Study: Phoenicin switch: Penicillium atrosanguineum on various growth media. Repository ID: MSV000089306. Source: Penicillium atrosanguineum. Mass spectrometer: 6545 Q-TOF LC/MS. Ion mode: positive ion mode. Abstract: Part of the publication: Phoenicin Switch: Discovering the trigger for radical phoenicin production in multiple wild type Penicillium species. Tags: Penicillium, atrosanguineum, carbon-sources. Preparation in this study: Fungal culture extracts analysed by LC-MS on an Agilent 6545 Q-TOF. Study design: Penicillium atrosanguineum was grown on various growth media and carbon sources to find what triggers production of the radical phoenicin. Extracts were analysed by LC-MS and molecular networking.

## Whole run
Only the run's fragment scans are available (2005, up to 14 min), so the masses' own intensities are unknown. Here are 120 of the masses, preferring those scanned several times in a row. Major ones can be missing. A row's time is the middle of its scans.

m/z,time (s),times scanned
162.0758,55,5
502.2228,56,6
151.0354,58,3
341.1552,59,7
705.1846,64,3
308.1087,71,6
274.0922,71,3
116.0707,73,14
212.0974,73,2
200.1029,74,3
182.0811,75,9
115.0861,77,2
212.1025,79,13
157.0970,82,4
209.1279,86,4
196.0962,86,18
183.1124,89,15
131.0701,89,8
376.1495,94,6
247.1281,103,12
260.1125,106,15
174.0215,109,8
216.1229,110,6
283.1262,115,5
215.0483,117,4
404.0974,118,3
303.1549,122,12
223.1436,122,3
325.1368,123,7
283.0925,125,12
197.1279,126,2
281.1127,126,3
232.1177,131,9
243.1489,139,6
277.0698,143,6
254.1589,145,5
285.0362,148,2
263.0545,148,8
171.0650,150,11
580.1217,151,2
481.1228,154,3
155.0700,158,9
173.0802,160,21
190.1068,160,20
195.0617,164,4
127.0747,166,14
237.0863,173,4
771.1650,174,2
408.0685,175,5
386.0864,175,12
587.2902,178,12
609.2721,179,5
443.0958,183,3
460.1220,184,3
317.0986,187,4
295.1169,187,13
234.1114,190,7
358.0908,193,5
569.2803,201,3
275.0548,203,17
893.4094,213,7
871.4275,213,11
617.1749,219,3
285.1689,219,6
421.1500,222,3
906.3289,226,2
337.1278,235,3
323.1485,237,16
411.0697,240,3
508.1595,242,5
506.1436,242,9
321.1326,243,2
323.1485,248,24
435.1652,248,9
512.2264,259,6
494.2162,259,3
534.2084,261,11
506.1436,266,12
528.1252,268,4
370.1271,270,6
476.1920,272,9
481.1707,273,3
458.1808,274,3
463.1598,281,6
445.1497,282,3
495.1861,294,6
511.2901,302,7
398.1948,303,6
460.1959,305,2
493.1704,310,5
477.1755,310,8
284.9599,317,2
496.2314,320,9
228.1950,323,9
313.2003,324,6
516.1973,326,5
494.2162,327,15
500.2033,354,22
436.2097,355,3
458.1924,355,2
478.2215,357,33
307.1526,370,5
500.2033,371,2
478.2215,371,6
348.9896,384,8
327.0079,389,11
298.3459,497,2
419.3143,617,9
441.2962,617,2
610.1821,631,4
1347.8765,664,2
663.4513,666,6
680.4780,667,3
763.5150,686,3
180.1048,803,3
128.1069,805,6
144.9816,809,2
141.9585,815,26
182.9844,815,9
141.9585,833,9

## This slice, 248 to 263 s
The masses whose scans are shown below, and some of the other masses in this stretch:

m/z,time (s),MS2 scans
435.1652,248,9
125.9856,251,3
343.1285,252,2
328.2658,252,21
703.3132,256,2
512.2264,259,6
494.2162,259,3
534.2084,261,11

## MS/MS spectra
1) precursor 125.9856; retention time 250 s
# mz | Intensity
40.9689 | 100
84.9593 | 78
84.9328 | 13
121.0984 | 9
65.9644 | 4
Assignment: Likely inorganic or metal-containing ion. A better scan would help confirm this.

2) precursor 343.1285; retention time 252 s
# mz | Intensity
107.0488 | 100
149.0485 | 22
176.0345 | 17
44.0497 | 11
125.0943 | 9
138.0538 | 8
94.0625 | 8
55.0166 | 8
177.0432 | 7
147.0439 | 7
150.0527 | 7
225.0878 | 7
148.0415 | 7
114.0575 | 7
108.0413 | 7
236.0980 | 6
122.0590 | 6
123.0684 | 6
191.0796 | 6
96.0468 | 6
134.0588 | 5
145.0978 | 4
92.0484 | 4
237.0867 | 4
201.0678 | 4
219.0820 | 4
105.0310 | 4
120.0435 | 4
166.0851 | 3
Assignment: Fragments with one fitting formula: 107.0488 C7H7O+, 44.0497 C2H6N+.

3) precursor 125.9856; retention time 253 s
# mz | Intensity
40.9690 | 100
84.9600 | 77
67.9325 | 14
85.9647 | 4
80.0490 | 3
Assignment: Likely inorganic or metal-containing ion.

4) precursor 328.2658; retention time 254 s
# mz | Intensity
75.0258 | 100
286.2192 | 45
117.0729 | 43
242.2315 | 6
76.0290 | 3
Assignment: Precursor loses C3H6 to 286.2192. Candidate ion formulas, none certain: C19H38NOS+, score 0.38.

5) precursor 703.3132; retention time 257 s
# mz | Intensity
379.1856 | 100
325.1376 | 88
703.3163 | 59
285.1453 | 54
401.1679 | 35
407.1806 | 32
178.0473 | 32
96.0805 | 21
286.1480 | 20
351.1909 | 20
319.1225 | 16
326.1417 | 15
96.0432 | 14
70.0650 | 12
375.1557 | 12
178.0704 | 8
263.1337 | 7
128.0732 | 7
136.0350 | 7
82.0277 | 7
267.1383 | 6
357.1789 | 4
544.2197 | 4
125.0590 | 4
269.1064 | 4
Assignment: Fragments with one fitting formula: 96.0805 C6H10N+, 70.0650 C4H8N+.

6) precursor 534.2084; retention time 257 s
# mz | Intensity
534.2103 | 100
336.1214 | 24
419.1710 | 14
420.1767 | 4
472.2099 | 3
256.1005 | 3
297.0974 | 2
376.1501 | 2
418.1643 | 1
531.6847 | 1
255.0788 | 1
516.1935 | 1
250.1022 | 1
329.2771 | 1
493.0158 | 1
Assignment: Tentative composition C28H33NNaO8+. A better scan would help confirm this.

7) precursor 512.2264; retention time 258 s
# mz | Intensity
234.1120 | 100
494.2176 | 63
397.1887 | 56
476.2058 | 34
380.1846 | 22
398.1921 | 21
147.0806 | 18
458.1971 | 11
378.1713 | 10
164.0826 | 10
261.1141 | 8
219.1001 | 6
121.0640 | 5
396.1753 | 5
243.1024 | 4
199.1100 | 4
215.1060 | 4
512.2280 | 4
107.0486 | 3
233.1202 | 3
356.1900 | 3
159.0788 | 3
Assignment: C28H34NO8+; most likely C28H33NO8 as [M+H]+. No structure assigned.
Assigned peaks: m/z 121.0640 C8H9O+; m/z 147.0806 C10H11O+; m/z 234.1120 C13H16NO3+; m/z 380.1846 C23H26NO4+; m/z 397.1887 C23H27NO5+•; m/z 476.2058 C28H30NO6+; m/z 494.2176 C28H32NO7+; m/z 512.2280 C28H34NO8+ (precursor)
Structure candidates for C28H33NO8 [M+H]+, most likely first: Sorbicillamine B, CC=CC=CC(O)=C1C(O)=C(C)C(=O)C2(C)OC3(O)C(C)(O)C4=NC(C=CC)CC(=O)C4=C(O)C3(C)C12, p=17%; CC=CC=CC(=O)C1=C(N)C(C)(O)C2(O)OC3(C)C(=O)C(C)=C(O)C(=C(O)C=CC=CC)C3C2(C)C1=O, p=4%; other, p=79%

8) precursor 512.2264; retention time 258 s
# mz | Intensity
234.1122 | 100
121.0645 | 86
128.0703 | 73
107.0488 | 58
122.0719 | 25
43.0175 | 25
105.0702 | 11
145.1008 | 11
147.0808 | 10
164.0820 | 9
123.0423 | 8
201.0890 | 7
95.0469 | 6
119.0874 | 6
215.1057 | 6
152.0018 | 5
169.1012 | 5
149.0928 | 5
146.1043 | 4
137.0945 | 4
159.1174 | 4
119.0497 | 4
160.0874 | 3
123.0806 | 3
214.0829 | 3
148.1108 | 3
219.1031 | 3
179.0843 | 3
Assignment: Tentative composition C28H34NO8+.
Assigned peaks: m/z 43.0175 C2H3O+; m/z 105.0702 C8H9+; m/z 107.0488 C7H7O+; m/z 121.0645 C8H9O+; m/z 122.0719 C8H10O+•; m/z 128.0703 C6H10NO2+; m/z 145.1008 C11H13+; m/z 147.0808 C10H11O+; m/z 159.1174 C12H15+; m/z 169.1012 C13H13+; m/z 215.1057 C14H15O2+; m/z 234.1122 C13H16NO3+

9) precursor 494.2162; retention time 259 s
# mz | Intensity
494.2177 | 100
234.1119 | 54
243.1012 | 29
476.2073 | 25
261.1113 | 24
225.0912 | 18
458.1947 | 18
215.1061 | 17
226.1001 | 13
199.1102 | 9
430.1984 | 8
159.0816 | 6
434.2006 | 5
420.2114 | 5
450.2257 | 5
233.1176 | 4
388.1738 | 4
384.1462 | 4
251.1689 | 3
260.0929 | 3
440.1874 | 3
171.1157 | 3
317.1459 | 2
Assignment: Elutes with scan 7, and the two masses fit one molecule, C28H33NO8, as [M+H]+ there and [M+H-H2O]+ here. So this ion is probably C28H32NO7+.
Assigned peaks: m/z 171.1157 C13H15+; m/z 215.1061 C14H15O2+; m/z 225.0912 C15H13O2+; m/z 233.1176 C14H17O3+; m/z 234.1119 C13H16NO3+; m/z 243.1012 C15H15O3+; m/z 261.1113 C15H17O4+; m/z 388.1738 C21H26NO6+; m/z 430.1984 C24H30O7+•; m/z 450.2257 C27H32NO5+; m/z 458.1947 C28H28NO5+; m/z 476.2073 C28H30NO6+; m/z 494.2177 C28H32NO7+ (precursor)
Structure candidates for C28H31NO7 [M+H]+, most likely first: CCOC(=O)C1=C(C)NC2=C(C(=O)CCC2)C1c1cc(C(C)(C)C)c2oc(=O)c(C(=O)OC)cc2c1, p=7%; CCOC(=O)C1=C(C)NC2=C(C(=O)CCC2)C1c1cc(C(C)CC)c2oc(=O)c(C(=O)OC)cc2c1, p=6%; other, p=87%

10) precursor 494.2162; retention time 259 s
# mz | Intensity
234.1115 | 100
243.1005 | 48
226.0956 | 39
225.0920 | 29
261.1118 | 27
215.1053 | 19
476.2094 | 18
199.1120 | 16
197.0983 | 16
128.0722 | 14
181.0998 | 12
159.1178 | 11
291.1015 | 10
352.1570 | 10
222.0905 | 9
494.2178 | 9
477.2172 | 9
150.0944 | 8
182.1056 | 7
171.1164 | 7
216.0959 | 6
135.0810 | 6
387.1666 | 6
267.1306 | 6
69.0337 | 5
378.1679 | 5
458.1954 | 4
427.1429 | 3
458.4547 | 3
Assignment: Elutes with scan 7, and together they fit one molecule, C28H33NO8, as [M+H]+ there and [M+H-H2O]+ here. So this ion is probably C28H32NO7+.
Assigned peaks: m/z 69.0337 C4H5O+; m/z 135.0810 C9H11O+; m/z 171.1164 C13H15+; m/z 199.1120 C14H15O+; m/z 222.0905 C15H12NO+; m/z 234.1115 C13H16NO3+; m/z 243.1005 C15H15O3+; m/z 261.1118 C15H17O4+; m/z 291.1015 C19H15O3+; m/z 494.2178 C28H32NO7+ (precursor)
Structure candidates for C28H31NO7 [M+H]+, most likely first: CCOC(=O)C1=C(C)NC2=C(C(=O)CCC2)C1c1cc(C(C)(C)C)c2oc(=O)c(C(=O)OC)cc2c1, p=7%; CCOC(=O)C1=C(C)NC2=C(C(=O)CCC2)C1c1cc(C(C)CC)c2oc(=O)c(C(=O)OC)cc2c1, p=6%; other, p=87%

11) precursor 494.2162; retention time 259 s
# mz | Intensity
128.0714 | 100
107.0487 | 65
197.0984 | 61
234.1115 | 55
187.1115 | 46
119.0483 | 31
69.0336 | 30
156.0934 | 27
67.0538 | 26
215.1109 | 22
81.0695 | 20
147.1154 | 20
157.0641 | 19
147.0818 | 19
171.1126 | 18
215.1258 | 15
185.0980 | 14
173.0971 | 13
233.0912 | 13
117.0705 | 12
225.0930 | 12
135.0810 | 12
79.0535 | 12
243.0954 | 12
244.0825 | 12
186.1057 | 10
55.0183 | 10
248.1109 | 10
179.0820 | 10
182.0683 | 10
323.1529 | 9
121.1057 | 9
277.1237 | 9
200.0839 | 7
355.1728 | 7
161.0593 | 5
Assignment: Elutes with scan 7, and the two masses fit one molecule, C28H33NO8, as [M+H]+ there and [M+H-H2O]+ here. The ion is then C28H32NO7+.
Assigned peaks: m/z 55.0183 C3H3O+; m/z 67.0538 C5H7+; m/z 69.0336 C4H5O+; m/z 79.0535 C6H7+; m/z 81.0695 C6H9+; m/z 107.0487 C7H7O+; m/z 117.0705 C9H9+; m/z 119.0483 C8H7O+; m/z 128.0714 C6H10NO2+; m/z 135.0810 C9H11O+; m/z 156.0934 C12H12+•; m/z 157.0641 C11H9O+; m/z 161.0593 C10H9O2+; m/z 187.1115 C13H15O+; m/z 234.1115 C13H16NO3+
Structure candidates for C28H31NO7 [M+H]+, most likely first: CCOC(=O)C1=C(C)NC2=C(C(=O)CCC2)C1c1cc(C(C)(C)C)c2oc(=O)c(C(=O)OC)cc2c1, p=7%; CCOC(=O)C1=C(C)NC2=C(C(=O)CCC2)C1c1cc(C(C)CC)c2oc(=O)c(C(=O)OC)cc2c1, p=6%; other, p=87%

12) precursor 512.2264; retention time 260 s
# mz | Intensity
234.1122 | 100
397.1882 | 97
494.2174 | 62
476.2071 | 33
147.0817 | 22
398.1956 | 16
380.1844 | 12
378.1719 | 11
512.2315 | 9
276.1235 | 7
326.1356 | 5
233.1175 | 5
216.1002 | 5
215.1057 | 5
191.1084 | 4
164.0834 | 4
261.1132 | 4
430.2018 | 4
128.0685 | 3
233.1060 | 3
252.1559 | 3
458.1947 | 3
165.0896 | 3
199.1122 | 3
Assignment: C28H34NO8+; most likely C28H33NO8 as [M+H]+. No structure assigned.
Assigned peaks: m/z 215.1057 C14H15O2+; m/z 233.1175 C14H17O3+; m/z 234.1122 C13H16NO3+; m/z 276.1235 C15H18NO4+; m/z 380.1844 C23H26NO4+; m/z 397.1882 C23H27NO5+•; m/z 398.1956 C23H28NO5+; m/z 476.2071 C28H30NO6+; m/z 494.2174 C28H32NO7+; m/z 512.2315 C28H34NO8+ (precursor)
Structure candidates for C28H33NO8 [M+H]+, most likely first: Sorbicillamine B, CC=CC=CC(O)=C1C(O)=C(C)C(=O)C2(C)OC3(O)C(C)(O)C4=NC(C=CC)CC(=O)C4=C(O)C3(C)C12, p=17%; CC=CC=CC(=O)C1=C(N)C(C)(O)C2(O)OC3(C)C(=O)C(C)=C(O)C(=C(O)C=CC=CC)C3C2(C)C1=O, p=4%; other, p=79%

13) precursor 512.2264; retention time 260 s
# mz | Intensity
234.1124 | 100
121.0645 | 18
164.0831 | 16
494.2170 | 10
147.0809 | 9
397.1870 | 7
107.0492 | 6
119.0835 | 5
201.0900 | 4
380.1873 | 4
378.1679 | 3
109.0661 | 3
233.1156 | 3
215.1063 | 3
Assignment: Tentative composition C28H34NO8+.
Assigned peaks: m/z 107.0492 C7H7O+; m/z 121.0645 C8H9O+; m/z 147.0809 C10H11O+; m/z 164.0831 C10H12O2+•; m/z 201.0900 C13H13O2+; m/z 234.1124 C13H16NO3+; m/z 494.2170 C28H32NO7+

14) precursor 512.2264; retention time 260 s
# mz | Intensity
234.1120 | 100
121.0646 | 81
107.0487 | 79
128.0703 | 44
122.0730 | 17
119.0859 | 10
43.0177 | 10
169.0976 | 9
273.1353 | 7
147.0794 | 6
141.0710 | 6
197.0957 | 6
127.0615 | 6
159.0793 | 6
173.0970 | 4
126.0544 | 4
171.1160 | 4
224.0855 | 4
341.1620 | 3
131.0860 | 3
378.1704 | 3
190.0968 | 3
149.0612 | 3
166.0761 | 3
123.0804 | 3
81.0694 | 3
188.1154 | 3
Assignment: Tentative composition C28H34NO8+.
Assigned peaks: m/z 43.0177 C2H3O+; m/z 107.0487 C7H7O+; m/z 119.0859 C9H11+; m/z 121.0646 C8H9O+; m/z 122.0730 C8H10O+•; m/z 128.0703 C6H10NO2+; m/z 147.0794 C10H11O+; m/z 159.0793 C11H11O+; m/z 197.0957 C14H13O+; m/z 234.1120 C13H16NO3+

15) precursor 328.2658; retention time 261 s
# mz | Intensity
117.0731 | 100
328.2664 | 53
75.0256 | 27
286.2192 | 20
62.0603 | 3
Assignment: Precursor loses C3H6 to 286.2192. Candidate ion formulas, none certain: C19H38NOS+, score 0.84. If right, neutral C19H37NOS, [M+H]+. Assuming C19H38NOS+: assigned ions: 286.2192 C16H32NOS+, 117.0731 C6H13S+, 75.0256 C3H7S+.

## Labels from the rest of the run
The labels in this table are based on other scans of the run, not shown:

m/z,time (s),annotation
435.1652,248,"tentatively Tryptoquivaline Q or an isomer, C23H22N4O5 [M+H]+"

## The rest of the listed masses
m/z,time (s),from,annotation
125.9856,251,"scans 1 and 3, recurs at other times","probably an inorganic or metal-containing ion (perhaps background, or a peak's tail)"
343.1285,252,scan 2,unassigned
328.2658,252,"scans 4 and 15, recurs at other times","unassigned (perhaps background, or a peak's tail)"
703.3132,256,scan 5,unassigned
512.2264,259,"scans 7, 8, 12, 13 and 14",probably C28H33NO8 [M+H]+
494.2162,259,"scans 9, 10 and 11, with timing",probably [M+H-H2O]+ of the molecule that gives 512.2264 (C28H33NO8)
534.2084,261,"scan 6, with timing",probably [M+Na]+ of the molecule that gives 512.2264 (C28H33NO8)

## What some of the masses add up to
- At 259 s, 3 masses probably come from one molecule, C28H33NO8: 512.2264 [M+H]+, 534.2084 [M+Na]+ and 494.2162 [M+H-H2O]+.